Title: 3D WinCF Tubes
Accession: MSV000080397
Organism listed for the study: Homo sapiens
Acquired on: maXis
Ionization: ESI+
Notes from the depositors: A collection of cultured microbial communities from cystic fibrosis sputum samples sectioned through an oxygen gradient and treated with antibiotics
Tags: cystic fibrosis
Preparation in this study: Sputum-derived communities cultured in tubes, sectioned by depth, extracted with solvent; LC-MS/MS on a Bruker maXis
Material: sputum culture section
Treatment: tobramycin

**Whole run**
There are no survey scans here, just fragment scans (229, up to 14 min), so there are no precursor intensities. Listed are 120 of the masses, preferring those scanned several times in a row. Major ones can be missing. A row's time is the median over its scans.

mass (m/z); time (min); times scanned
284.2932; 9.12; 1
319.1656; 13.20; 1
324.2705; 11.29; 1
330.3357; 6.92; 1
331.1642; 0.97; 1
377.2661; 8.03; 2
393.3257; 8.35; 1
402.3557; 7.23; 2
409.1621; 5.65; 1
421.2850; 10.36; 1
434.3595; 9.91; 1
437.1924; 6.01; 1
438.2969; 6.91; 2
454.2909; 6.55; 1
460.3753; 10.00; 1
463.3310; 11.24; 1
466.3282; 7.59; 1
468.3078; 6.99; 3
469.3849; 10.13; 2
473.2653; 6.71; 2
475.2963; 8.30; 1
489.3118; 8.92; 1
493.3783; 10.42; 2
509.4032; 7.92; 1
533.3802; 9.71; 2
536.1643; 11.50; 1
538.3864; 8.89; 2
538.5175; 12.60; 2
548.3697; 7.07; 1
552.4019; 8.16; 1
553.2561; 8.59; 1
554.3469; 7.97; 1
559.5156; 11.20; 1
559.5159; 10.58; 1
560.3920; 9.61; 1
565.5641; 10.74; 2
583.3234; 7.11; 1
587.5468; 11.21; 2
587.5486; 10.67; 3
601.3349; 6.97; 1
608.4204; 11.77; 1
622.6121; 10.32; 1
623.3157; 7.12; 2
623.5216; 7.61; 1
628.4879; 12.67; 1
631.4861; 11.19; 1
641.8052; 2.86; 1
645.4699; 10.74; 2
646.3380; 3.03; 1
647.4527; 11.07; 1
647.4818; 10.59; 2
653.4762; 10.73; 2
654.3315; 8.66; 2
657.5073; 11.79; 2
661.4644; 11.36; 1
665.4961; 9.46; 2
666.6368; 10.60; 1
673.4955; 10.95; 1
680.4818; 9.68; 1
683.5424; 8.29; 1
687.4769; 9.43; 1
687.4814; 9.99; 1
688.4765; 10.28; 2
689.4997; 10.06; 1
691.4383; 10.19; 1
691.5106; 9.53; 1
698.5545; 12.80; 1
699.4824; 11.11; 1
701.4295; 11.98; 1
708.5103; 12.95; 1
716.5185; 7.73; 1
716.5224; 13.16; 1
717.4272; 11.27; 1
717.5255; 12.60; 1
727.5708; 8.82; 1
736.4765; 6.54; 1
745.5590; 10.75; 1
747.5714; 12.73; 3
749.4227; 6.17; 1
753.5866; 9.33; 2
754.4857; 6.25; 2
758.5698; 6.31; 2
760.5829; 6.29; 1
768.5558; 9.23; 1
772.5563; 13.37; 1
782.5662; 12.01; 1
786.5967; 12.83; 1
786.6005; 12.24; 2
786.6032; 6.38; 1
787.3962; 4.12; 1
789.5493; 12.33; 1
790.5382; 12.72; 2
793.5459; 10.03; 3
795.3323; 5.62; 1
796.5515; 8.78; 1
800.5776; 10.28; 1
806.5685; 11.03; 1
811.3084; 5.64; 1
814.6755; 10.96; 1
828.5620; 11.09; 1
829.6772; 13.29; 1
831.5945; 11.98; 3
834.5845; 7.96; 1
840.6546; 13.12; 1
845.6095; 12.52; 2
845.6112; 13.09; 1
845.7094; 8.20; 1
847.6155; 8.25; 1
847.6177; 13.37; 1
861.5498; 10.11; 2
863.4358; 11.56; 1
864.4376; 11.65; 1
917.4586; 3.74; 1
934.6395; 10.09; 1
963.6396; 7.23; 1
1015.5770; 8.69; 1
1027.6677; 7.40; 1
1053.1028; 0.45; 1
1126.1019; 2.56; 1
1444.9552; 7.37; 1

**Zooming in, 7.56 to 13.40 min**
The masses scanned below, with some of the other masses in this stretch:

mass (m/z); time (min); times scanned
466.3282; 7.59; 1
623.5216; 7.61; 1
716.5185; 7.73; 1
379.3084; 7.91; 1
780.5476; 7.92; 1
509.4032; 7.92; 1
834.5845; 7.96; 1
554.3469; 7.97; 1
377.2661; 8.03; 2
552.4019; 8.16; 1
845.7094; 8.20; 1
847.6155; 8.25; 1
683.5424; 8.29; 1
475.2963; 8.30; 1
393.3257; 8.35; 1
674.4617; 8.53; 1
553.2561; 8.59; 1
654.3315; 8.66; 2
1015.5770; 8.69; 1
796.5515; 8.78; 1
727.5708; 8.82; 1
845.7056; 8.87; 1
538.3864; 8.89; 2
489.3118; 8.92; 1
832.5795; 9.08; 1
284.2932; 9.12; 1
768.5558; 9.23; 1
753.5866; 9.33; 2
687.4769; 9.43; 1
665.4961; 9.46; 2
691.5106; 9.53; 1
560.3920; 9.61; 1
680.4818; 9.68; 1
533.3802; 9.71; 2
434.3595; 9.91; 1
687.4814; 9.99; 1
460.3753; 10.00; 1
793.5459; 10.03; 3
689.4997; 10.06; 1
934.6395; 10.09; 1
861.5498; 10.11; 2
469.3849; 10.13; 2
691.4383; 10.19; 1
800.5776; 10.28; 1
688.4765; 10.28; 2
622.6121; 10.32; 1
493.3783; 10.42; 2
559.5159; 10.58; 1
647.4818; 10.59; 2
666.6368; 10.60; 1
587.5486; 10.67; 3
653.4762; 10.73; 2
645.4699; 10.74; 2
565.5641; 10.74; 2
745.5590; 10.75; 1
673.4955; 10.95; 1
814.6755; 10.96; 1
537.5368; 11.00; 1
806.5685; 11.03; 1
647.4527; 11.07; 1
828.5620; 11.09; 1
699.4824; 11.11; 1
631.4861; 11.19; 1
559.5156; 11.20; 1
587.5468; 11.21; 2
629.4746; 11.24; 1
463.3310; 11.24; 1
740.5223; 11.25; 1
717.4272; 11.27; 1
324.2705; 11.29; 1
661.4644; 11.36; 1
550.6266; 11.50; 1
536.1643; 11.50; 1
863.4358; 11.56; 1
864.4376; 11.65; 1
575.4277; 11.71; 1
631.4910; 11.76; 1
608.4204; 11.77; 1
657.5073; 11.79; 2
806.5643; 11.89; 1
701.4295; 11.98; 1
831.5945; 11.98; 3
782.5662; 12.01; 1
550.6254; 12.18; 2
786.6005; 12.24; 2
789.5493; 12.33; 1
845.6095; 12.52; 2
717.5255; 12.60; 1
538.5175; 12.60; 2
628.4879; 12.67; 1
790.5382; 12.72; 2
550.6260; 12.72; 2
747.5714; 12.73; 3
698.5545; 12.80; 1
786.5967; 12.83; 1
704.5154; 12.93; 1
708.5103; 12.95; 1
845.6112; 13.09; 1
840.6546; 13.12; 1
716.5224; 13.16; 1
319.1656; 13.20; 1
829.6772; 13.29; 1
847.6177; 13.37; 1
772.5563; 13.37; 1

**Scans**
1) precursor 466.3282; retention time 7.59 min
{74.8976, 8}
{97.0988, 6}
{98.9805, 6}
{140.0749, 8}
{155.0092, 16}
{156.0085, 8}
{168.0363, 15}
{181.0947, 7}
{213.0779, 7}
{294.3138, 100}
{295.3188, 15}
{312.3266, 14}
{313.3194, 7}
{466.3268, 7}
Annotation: Tentatively the lipid LPE O-18:1 (C23H48NO6P, [M+H]+).
Peaks: 155.0092: C3H8O5P+; 294.3138: C20H40N+; 312.3266: C20H42NO+; 466.3268: precursor

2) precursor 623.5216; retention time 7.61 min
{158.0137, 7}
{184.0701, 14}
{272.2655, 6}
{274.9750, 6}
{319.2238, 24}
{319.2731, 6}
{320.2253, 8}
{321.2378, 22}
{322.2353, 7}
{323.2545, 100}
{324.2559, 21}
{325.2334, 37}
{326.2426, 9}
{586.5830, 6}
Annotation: Composition C36H72NaO6+; not identified further. This scan alone may not settle the call.
Peaks: 321.2378: C18H34NaO3+

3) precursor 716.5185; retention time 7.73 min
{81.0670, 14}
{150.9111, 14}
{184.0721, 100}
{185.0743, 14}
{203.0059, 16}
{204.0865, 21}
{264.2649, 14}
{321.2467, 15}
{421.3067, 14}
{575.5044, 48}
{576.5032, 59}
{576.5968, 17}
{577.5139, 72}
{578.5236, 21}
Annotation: Ion formula probably C39H75NO8P+. Likely class: Glycerophospholipids.
Peaks: 204.0865: C8H14NO5+; 421.3067: C22H46O5P+; 575.5044: C37H67O4+

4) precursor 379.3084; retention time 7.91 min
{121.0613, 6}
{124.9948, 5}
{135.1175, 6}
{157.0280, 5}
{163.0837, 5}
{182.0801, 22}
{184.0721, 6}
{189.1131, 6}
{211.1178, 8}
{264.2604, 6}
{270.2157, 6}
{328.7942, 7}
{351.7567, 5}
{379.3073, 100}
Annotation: Ion formula probably C24H40N2Na+. This scan alone may not settle the call.

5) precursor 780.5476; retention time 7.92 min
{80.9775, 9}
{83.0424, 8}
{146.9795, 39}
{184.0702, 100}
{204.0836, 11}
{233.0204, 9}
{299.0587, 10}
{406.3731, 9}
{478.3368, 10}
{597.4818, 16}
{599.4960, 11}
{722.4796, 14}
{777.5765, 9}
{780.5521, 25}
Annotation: Ion formula probably C44H79NO8P+.

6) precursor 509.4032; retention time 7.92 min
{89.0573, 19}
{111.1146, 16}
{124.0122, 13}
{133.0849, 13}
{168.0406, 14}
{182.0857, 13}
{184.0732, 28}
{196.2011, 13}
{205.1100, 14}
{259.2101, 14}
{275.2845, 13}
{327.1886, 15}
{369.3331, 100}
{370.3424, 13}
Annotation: Ion formula probably C27H57O8+. The call may need more than this one scan. Much of the strong signal is not assigned to this ion.

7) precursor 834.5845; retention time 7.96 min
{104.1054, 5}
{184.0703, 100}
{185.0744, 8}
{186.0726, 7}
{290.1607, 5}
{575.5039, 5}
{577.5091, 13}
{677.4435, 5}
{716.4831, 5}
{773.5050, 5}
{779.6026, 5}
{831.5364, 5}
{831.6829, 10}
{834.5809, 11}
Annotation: Ion formula probably C44H85NO11P+.

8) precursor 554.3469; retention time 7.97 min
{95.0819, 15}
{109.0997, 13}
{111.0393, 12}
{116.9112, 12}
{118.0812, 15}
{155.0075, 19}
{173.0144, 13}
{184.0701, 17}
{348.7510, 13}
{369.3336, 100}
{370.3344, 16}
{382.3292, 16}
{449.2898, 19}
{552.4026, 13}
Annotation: Tentatively the lipid LPS 20:0 (C26H52NO9P, [M+H]+). This scan alone may not settle the call.
Peaks: 109.0997: C8H13+; 369.3336: C23H45O3+; 382.3292: C23H44NO3+; 449.2898: C26H41O6+

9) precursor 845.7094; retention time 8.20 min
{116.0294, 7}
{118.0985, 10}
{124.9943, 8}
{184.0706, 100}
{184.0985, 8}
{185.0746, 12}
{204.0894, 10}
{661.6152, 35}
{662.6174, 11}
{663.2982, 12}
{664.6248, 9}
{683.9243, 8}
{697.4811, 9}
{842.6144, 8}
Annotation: Ion formula probably C48H98N2O7P+.

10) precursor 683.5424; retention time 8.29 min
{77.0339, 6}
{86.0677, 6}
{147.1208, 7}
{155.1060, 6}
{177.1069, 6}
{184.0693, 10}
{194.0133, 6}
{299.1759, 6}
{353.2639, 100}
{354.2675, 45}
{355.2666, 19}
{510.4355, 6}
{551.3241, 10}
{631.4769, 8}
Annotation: Ion formula probably C38H76NaO8+. This scan alone may not settle the call.
Peaks: 155.1060: C9H15O2+; 353.2639: C19H38NaO4+

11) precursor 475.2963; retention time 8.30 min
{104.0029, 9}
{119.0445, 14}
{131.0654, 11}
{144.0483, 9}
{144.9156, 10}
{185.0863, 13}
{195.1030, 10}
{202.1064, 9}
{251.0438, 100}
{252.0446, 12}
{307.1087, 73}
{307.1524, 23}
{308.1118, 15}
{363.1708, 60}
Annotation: Ion formula probably C28H44O4P+. Likely class: Organic phosphoric acids and derivatives.
Ranked candidates for C28H43O4P [M+H]+: CC(C)(C)CC(C)(C)c1ccc(OP(=O)(O)Oc2ccc(C(C)(C)CC(C)(C)C)cc2)cc1 (0.26); bis(4-octylphenyl) hydrogen phosphate, CCCCCCCCc1ccc(OP(=O)(O)Oc2ccc(CCCCCCCC)cc2)cc1 (0.07); bis(4-tert-butylphenyl) 2-ethylhexyl phosphate, CCCCC(CC)COP(=O)(Oc1ccc(C(C)(C)C)cc1)Oc1ccc(C(C)(C)C)cc1 (0.06); bis(2,4-ditert-butylphenyl) hydrogen phosphate, CC(C)(C)c1ccc(OP(=O)(O)Oc2ccc(C(C)(C)C)cc2C(C)(C)C)c(C(C)(C)C)c1 (0.05); none of these (0.56)
Peaks: 251.0438: C12H12O4P+; 307.1087: C16H20O4P+; 363.1708: C20H28O4P+

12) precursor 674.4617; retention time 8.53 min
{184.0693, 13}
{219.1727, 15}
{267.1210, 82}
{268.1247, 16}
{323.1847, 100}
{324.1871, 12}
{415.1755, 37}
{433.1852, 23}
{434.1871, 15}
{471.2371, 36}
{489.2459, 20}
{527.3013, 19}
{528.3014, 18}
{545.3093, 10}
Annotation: Likely CC(C)(C)c1cc(CCC(=O)OCC(CO)(CO)COC(=O)CCc2cc(C(C)(C)C)c(O)c(C(C)(C)C)c2)cc(C(C)(C)C)c1O (C39H60O8, [M+NH4]+).
Ranked candidates for C39H60O8 [M+NH4]+: CC(C)(C)c1cc(CCC(=O)OCC(CO)(CO)COC(=O)CCc2cc(C(C)(C)C)c(O)c(C(C)(C)C)c2)cc(C(C)(C)C)c1O (0.76); none of these (0.24)
Peaks: 219.1727: C15H23O+; 267.1210: C14H19O5+; 323.1847: C18H27O5+; 433.1852: C23H29O8+; 489.2459: C27H37O8+; 545.3093: C31H45O8+

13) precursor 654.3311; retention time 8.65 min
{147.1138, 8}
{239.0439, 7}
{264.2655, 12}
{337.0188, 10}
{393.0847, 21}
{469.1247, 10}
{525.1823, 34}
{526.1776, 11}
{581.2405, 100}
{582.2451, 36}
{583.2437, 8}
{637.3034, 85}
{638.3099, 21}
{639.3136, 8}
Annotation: Ion formula probably C33H54NO8P2+. The call may need more than this one scan.
Ranked candidates for C33H50O8P2 [M+NH4]+: CC(C)(C)c1ccc(OP2(=O)OCC3(CO2)COP(=O)(Oc2ccc(C(C)(C)C)cc2C(C)(C)C)OC3)c(C(C)(C)C)c1 (0.34); none of these (0.66)
Peaks: 264.2655: C18H34N+; 393.0847: C15H23O8P2+; 525.1823: C25H35O8P2+; 526.1776: C24H34NO8P2+; 581.2405: C29H43O8P2+; 637.3034: C33H51O8P2+

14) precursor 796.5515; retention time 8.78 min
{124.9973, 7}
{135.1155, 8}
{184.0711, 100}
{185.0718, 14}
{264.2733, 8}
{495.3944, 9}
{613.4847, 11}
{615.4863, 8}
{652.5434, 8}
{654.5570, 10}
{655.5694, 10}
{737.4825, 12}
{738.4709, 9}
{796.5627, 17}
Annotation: Ion formula probably C44H79NO9P+.
Peaks: 135.1155: C10H15+; 495.3944: C30H56O3P+; 655.5694: C43H75O4+; 738.4709: C40H69NO9P+

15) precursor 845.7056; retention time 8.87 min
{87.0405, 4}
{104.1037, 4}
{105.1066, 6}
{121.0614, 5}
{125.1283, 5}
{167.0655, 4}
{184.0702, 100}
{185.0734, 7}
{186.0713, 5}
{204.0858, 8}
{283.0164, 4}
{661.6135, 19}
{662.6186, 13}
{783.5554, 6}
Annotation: Ion formula probably C48H98N2O7P+. This scan alone may not settle the call.

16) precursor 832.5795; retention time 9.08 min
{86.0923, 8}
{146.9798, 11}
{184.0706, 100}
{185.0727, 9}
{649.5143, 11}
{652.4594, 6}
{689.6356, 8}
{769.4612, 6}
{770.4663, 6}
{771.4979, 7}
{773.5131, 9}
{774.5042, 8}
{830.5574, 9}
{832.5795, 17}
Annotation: Ion formula probably C48H83NO8P+. This scan alone may not settle the call.

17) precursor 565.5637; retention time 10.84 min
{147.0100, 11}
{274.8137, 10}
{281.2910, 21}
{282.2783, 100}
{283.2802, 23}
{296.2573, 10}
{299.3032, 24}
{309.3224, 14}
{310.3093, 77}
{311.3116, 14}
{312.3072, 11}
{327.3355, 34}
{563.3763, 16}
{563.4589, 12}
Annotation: Ion formula probably C36H73N2O2+.
Ranked candidates for C36H72N2O2 [M+H]+: N-[2-(hexadecanoylamino)ethyl]octadecanamide, CCCCCCCCCCCCCCCCCC(=O)NCCNC(=O)CCCCCCCCCCCCCCC (0.29); N-[4-(hexadecanoylamino)butyl]hexadecanamide, CCCCCCCCCCCCCCCC(=O)NCCCCNC(=O)CCCCCCCCCCCCCCC (0.05); none of these (0.66)
Peaks: 282.2783: C18H36NO+; 296.2573: C18H34NO2+; 299.3032: C18H39N2O+; 310.3093: C20H40NO+; 327.3355: C20H43N2O+

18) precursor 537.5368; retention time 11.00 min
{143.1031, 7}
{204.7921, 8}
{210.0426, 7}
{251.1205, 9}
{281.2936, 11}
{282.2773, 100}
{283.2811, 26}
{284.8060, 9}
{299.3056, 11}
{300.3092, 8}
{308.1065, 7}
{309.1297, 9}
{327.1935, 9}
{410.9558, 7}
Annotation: Ion formula probably C34H69N2O2+.
Ranked candidates for C34H68N2O2 [M+H]+: N-[2-(hexadecanoylamino)ethyl]hexadecanamide, CCCCCCCCCCCCCCCC(=O)NCCNC(=O)CCCCCCCCCCCCCCC (0.20); 2-hexyl-N-[2-(2-hexyldecanoylamino)ethyl]decanamide, CCCCCCCCC(CCCCCC)C(=O)NCCNC(=O)C(CCCCCC)CCCCCCCC (0.04); none of these (0.76)
Peaks: 281.2936: C18H37N2+; 282.2773: C18H36NO+; 299.3056: C18H39N2O+

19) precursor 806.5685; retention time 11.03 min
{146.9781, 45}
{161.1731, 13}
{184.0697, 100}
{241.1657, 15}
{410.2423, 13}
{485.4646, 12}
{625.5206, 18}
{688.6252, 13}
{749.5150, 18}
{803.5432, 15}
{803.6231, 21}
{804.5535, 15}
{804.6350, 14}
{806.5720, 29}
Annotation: Ion formula probably C46H81NO8P+.

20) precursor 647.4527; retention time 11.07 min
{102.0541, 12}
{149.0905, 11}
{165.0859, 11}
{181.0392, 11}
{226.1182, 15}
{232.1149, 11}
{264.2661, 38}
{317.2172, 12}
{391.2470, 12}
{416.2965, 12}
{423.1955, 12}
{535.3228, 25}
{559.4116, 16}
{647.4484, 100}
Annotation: Ion formula probably C36H64NaO8+. This ion alone may not settle the call.

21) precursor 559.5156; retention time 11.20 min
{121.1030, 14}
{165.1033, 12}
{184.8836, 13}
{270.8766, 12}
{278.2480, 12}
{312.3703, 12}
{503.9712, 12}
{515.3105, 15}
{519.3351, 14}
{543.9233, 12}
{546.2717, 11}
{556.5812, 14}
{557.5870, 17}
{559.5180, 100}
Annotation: Ion formula probably C34H68N2NaO2+. This ion alone may not settle the call.

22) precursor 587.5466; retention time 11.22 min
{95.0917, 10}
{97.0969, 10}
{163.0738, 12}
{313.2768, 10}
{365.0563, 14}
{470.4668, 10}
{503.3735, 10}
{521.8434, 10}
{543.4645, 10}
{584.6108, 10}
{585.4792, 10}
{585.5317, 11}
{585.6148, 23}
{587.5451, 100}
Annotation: Composition C36H72N2NaO2+; not identified further. This ion alone may not settle the call.

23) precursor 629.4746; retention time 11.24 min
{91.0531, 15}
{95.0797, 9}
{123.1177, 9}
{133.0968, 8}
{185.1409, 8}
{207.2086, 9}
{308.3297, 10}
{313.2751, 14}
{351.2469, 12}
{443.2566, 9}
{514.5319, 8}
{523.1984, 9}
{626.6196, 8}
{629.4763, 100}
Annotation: Ion formula probably C37H66NaO6+. This ion alone may not settle the call.

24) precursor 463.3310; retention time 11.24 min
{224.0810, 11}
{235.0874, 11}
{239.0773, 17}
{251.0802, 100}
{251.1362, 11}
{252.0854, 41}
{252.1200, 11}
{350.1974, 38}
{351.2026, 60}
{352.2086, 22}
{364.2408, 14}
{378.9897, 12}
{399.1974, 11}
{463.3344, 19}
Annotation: Ion formula probably C30H43N2O2+.
Ranked candidates for C30H42N2O2 [M+H]+: 1,4-bis(2-ethylhexylamino)anthracene-9,10-dione, CCCCC(CC)CNc1ccc(NCC(CC)CCCC)c2c1C(=O)c1ccccc1C2=O (0.29); 1,4-bis(octylamino)anthracene-9,10-dione, CCCCCCCCNc1ccc(NCCCCCCCC)c2c1C(=O)c1ccccc1C2=O (0.07); 1-(2-ethylhexylamino)-4-(octylamino)anthracene-9,10-dione, CCCCCCCCNc1ccc(NCC(CC)CCCC)c2c1C(=O)c1ccccc1C2=O (0.04); none of these (0.60)
Peaks: 235.0874: C15H11N2O+; 251.0802: C15H11N2O2+; 351.2026: C22H27N2O2+; 463.3344: precursor

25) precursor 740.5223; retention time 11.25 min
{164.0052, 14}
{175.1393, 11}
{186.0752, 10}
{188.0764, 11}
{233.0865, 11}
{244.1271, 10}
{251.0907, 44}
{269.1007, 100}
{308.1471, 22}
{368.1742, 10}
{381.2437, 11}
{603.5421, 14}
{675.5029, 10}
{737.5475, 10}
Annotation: Ion formula probably C39H76NNaO8P+. This ion alone may not settle the call.

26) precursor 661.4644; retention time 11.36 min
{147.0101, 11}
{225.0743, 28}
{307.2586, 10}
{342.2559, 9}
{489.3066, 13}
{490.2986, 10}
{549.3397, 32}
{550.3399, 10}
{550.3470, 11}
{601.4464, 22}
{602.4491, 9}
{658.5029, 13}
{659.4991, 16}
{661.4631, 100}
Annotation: Ion formula probably C37H66NaO8+. This ion alone may not settle the call.

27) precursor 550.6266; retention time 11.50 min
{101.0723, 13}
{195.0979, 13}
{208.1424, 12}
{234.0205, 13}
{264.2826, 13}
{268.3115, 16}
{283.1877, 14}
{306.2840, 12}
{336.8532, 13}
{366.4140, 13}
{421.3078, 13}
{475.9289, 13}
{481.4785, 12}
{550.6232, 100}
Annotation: Ion formula probably C38H80N+. This scan alone may not settle the call. Much of the strong signal is not assigned to this ion.

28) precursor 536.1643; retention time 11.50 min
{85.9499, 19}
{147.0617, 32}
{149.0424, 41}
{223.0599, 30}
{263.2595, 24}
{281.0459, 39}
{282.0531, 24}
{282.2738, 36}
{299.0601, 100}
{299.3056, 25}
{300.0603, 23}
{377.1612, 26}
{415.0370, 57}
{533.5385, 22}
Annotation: Reads as siloxane background ion. This scan alone may not settle the call.

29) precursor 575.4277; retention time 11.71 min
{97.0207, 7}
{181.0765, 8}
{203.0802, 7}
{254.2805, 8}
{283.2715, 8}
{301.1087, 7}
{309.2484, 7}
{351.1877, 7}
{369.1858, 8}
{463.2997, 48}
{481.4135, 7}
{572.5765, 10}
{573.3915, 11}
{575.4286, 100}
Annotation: Ion formula probably C33H60NaO6+. This scan alone may not settle the call.

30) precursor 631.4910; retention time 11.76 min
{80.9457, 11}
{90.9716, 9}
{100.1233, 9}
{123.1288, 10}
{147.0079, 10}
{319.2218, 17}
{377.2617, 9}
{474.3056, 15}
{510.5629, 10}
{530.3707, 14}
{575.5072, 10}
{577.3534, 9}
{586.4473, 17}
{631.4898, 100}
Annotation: Ion formula probably C39H67O6+. This scan alone may not settle the call.

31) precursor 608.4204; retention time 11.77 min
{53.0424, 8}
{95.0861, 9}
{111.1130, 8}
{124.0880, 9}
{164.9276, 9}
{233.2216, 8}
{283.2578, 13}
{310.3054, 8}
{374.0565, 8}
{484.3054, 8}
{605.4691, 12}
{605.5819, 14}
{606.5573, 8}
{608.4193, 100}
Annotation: Ion formula probably C38H55N3NaO2+. This ion alone may not settle the call.

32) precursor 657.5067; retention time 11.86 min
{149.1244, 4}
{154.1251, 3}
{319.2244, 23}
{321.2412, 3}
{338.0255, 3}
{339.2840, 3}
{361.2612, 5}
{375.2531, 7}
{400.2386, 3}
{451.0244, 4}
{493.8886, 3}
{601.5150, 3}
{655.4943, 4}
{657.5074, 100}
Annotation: Ion formula probably C39H70NaO6+. This ion alone may not settle the call.

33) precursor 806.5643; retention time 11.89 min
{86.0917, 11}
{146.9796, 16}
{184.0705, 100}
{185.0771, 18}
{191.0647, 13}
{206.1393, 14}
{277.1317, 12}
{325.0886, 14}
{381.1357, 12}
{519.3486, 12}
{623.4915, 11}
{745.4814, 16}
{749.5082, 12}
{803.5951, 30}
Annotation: Ion formula probably C46H81NO8P+.

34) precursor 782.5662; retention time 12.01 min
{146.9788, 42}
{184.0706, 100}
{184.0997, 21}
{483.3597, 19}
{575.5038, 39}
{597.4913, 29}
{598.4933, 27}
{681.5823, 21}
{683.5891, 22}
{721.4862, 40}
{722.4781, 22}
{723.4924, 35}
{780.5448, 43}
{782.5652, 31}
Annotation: Ion formula probably C44H81NO8P+.

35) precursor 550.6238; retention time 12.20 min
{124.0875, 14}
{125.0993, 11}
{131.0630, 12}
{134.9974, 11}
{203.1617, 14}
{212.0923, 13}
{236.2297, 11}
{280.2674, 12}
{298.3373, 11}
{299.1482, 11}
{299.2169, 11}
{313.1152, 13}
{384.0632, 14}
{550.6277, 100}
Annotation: Ion formula probably C38H80N+. This scan alone may not settle the call. Much of the strong signal is not assigned to this ion.

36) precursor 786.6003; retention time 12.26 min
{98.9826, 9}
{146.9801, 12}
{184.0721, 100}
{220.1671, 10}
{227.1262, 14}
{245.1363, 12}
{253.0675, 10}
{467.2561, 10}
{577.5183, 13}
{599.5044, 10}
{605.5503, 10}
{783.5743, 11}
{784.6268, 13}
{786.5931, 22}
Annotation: Ion formula probably C44H85NO8P+. Likely class: Glycerophospholipids.
Peaks: 98.9826: H4O4P+; 220.1671: C14H22NO+; 227.1262: C12H19O4+; 245.1363: C12H21O5+; 577.5183: C37H69O4+; 605.5503: C39H73O4+; 786.5931: precursor

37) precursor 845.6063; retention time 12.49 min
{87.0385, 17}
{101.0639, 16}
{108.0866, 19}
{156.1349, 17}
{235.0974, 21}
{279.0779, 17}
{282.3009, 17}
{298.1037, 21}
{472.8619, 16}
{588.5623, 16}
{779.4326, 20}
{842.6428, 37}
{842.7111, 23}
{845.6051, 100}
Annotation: Ion formula probably C48H86NaO10+. This ion alone may not settle the call.

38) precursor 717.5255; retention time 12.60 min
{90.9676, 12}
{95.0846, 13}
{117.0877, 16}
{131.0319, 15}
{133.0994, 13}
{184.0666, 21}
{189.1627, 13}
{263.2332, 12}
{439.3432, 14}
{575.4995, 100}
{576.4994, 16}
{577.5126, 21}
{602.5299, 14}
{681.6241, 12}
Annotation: Probably PE 34:2, C39H74NO8P, as [M+H]+. What was isolated is the M+1 isotope of that ion.

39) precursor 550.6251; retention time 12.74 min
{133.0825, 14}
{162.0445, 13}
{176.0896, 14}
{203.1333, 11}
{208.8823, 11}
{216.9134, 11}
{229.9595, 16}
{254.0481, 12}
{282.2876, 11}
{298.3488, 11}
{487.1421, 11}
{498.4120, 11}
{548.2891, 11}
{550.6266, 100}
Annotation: Ion formula probably C38H80N+. This scan alone may not settle the call. Much of the strong signal is not assigned to this ion.

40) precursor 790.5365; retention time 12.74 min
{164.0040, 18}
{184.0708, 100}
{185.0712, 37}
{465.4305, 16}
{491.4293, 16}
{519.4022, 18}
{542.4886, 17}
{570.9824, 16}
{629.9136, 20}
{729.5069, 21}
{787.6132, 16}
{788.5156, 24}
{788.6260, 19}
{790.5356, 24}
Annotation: Ion formula probably C45H77NO8P+. Likely class: Glycerophospholipids.
Peaks: 465.4305: C30H57O3+; 519.4022: C32H55O5+; 790.5356: precursor

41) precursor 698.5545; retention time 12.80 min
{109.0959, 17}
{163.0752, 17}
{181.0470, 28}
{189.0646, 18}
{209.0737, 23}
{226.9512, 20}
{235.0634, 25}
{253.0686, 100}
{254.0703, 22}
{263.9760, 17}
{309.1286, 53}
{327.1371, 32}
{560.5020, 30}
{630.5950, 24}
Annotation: Ion formula probably C40H76NO8+. This scan alone may not settle the call.

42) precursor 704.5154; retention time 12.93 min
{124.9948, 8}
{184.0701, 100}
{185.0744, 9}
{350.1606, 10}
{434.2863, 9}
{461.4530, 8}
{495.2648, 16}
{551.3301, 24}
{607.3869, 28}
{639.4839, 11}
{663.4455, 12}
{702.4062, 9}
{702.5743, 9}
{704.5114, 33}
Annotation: Ion formula probably C38H75NO8P+. This scan alone may not settle the call.

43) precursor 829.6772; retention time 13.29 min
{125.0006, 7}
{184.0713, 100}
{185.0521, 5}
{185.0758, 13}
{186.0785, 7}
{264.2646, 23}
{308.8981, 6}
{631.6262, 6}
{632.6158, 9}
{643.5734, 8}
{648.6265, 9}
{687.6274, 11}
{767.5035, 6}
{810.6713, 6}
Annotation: Likely formula C47H93N2O7P ([M+H]+, ion C47H94N2O7P+).
Peaks: 125.0006: C2H6O4P+; 632.6158: C45H78N+; 643.5734: C39H80O4P+; 648.6265: C42H82NO3+

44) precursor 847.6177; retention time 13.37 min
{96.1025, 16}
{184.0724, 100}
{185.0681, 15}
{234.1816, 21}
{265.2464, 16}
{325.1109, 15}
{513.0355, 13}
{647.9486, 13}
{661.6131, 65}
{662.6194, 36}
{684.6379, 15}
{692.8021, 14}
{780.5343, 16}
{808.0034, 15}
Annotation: Tentatively the lipid PS 39:2 (C45H84NO10P, [M+NH4]+).
Peaks: 185.0681: C4H14N2O4P+; 662.6194: C39H85NO4P+; 684.6379: C42H87NO3P+

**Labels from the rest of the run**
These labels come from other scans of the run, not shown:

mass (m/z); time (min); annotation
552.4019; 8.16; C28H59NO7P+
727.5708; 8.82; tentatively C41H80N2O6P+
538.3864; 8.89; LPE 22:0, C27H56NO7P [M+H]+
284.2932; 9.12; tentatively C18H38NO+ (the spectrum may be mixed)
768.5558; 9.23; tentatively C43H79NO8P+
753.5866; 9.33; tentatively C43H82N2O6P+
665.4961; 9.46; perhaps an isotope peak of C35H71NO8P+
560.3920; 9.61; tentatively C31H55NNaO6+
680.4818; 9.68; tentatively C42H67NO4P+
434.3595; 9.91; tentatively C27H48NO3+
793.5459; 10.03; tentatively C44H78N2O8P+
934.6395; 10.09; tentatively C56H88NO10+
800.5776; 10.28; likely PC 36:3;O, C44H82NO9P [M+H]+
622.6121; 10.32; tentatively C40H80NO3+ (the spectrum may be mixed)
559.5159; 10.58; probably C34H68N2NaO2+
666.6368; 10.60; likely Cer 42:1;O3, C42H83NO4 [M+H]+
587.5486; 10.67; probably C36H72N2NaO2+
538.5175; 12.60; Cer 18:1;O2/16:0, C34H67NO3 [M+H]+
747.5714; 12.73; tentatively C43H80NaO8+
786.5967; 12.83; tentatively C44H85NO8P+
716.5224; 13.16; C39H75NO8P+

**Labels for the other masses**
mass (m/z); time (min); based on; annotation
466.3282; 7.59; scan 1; tentatively LPE O-18:1, C23H48NO6P [M+H]+
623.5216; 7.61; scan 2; probably C36H72NaO6+
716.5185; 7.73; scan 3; tentatively C39H75NO8P+
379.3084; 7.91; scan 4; tentatively C24H40N2Na+
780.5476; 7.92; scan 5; tentatively C44H79NO8P+
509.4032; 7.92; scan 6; tentatively C27H57O8+ (the spectrum may be mixed)
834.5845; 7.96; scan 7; tentatively C44H85NO11P+
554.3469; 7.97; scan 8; tentatively LPS 20:0, C26H52NO9P [M+H]+
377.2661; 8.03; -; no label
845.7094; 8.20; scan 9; tentatively C48H98N2O7P+
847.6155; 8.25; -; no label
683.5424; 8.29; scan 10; tentatively C38H76NaO8+
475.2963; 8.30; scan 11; tentatively C28H44O4P+
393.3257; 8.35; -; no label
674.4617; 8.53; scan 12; likely CC(C)(C)c1cc(CCC(=O)OCC(CO)(CO)COC(=O)CCc2cc(C(C)(C)C)c(O)c(C(C)(C)C)c2)cc(C(C)(C)C)c1O, C39H60O8 [M+NH4]+, usually a lab contaminant
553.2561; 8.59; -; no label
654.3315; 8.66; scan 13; tentatively C33H54NO8P2+
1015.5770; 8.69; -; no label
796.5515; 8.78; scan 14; tentatively C44H79NO9P+
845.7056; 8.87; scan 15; tentatively C48H98N2O7P+
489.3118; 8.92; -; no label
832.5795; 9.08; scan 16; tentatively C48H83NO8P+
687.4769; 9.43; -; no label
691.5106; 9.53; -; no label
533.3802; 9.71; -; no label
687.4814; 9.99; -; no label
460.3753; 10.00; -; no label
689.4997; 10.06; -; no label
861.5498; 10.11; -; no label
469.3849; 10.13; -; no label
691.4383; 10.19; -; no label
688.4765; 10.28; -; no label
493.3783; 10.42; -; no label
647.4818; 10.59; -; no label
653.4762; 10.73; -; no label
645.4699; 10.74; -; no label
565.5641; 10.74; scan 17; tentatively C36H73N2O2+
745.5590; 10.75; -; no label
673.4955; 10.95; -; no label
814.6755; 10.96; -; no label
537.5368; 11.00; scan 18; tentatively C34H69N2O2+
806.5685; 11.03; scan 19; tentatively C46H81NO8P+
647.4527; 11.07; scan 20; tentatively C36H64NaO8+
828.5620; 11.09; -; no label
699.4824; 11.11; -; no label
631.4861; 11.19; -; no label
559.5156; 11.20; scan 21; tentatively C34H68N2NaO2+
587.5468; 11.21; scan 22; probably C36H72N2NaO2+
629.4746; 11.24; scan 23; tentatively C37H66NaO6+
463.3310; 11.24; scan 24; tentatively C30H43N2O2+
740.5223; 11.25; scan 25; tentatively C39H76NNaO8P+
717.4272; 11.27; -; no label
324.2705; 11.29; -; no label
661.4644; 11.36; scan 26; tentatively C37H66NaO8+
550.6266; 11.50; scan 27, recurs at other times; tentatively C38H80N+ (the spectrum may be mixed) (perhaps background, or a peak's tail)
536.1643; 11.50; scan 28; probably a siloxane background ion
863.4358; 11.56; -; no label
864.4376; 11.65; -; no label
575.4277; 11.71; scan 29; tentatively C33H60NaO6+
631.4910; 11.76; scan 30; tentatively C39H67O6+
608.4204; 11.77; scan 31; tentatively C38H55N3NaO2+
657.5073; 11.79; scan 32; tentatively C39H70NaO6+
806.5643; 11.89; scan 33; tentatively C46H81NO8P+
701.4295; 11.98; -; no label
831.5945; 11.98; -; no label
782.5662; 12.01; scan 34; tentatively C44H81NO8P+
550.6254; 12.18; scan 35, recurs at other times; tentatively C38H80N+ (the spectrum may be mixed) (perhaps background, or a peak's tail)
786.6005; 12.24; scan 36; tentatively C44H85NO8P+
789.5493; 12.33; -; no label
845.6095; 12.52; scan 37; tentatively C48H86NaO10+
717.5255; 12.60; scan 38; perhaps an isotope peak of C39H75NO8P+
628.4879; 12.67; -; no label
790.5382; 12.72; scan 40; tentatively C45H77NO8P+
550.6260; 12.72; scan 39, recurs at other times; tentatively C38H80N+ (the spectrum may be mixed) (perhaps background, or a peak's tail)
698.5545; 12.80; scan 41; tentatively C40H76NO8+
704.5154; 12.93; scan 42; tentatively C38H75NO8P+
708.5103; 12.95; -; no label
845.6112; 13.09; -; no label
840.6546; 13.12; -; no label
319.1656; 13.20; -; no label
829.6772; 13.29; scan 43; probably C47H93N2O7P [M+H]+
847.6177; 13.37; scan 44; tentatively PS 39:2, C45H84NO10P [M+NH4]+
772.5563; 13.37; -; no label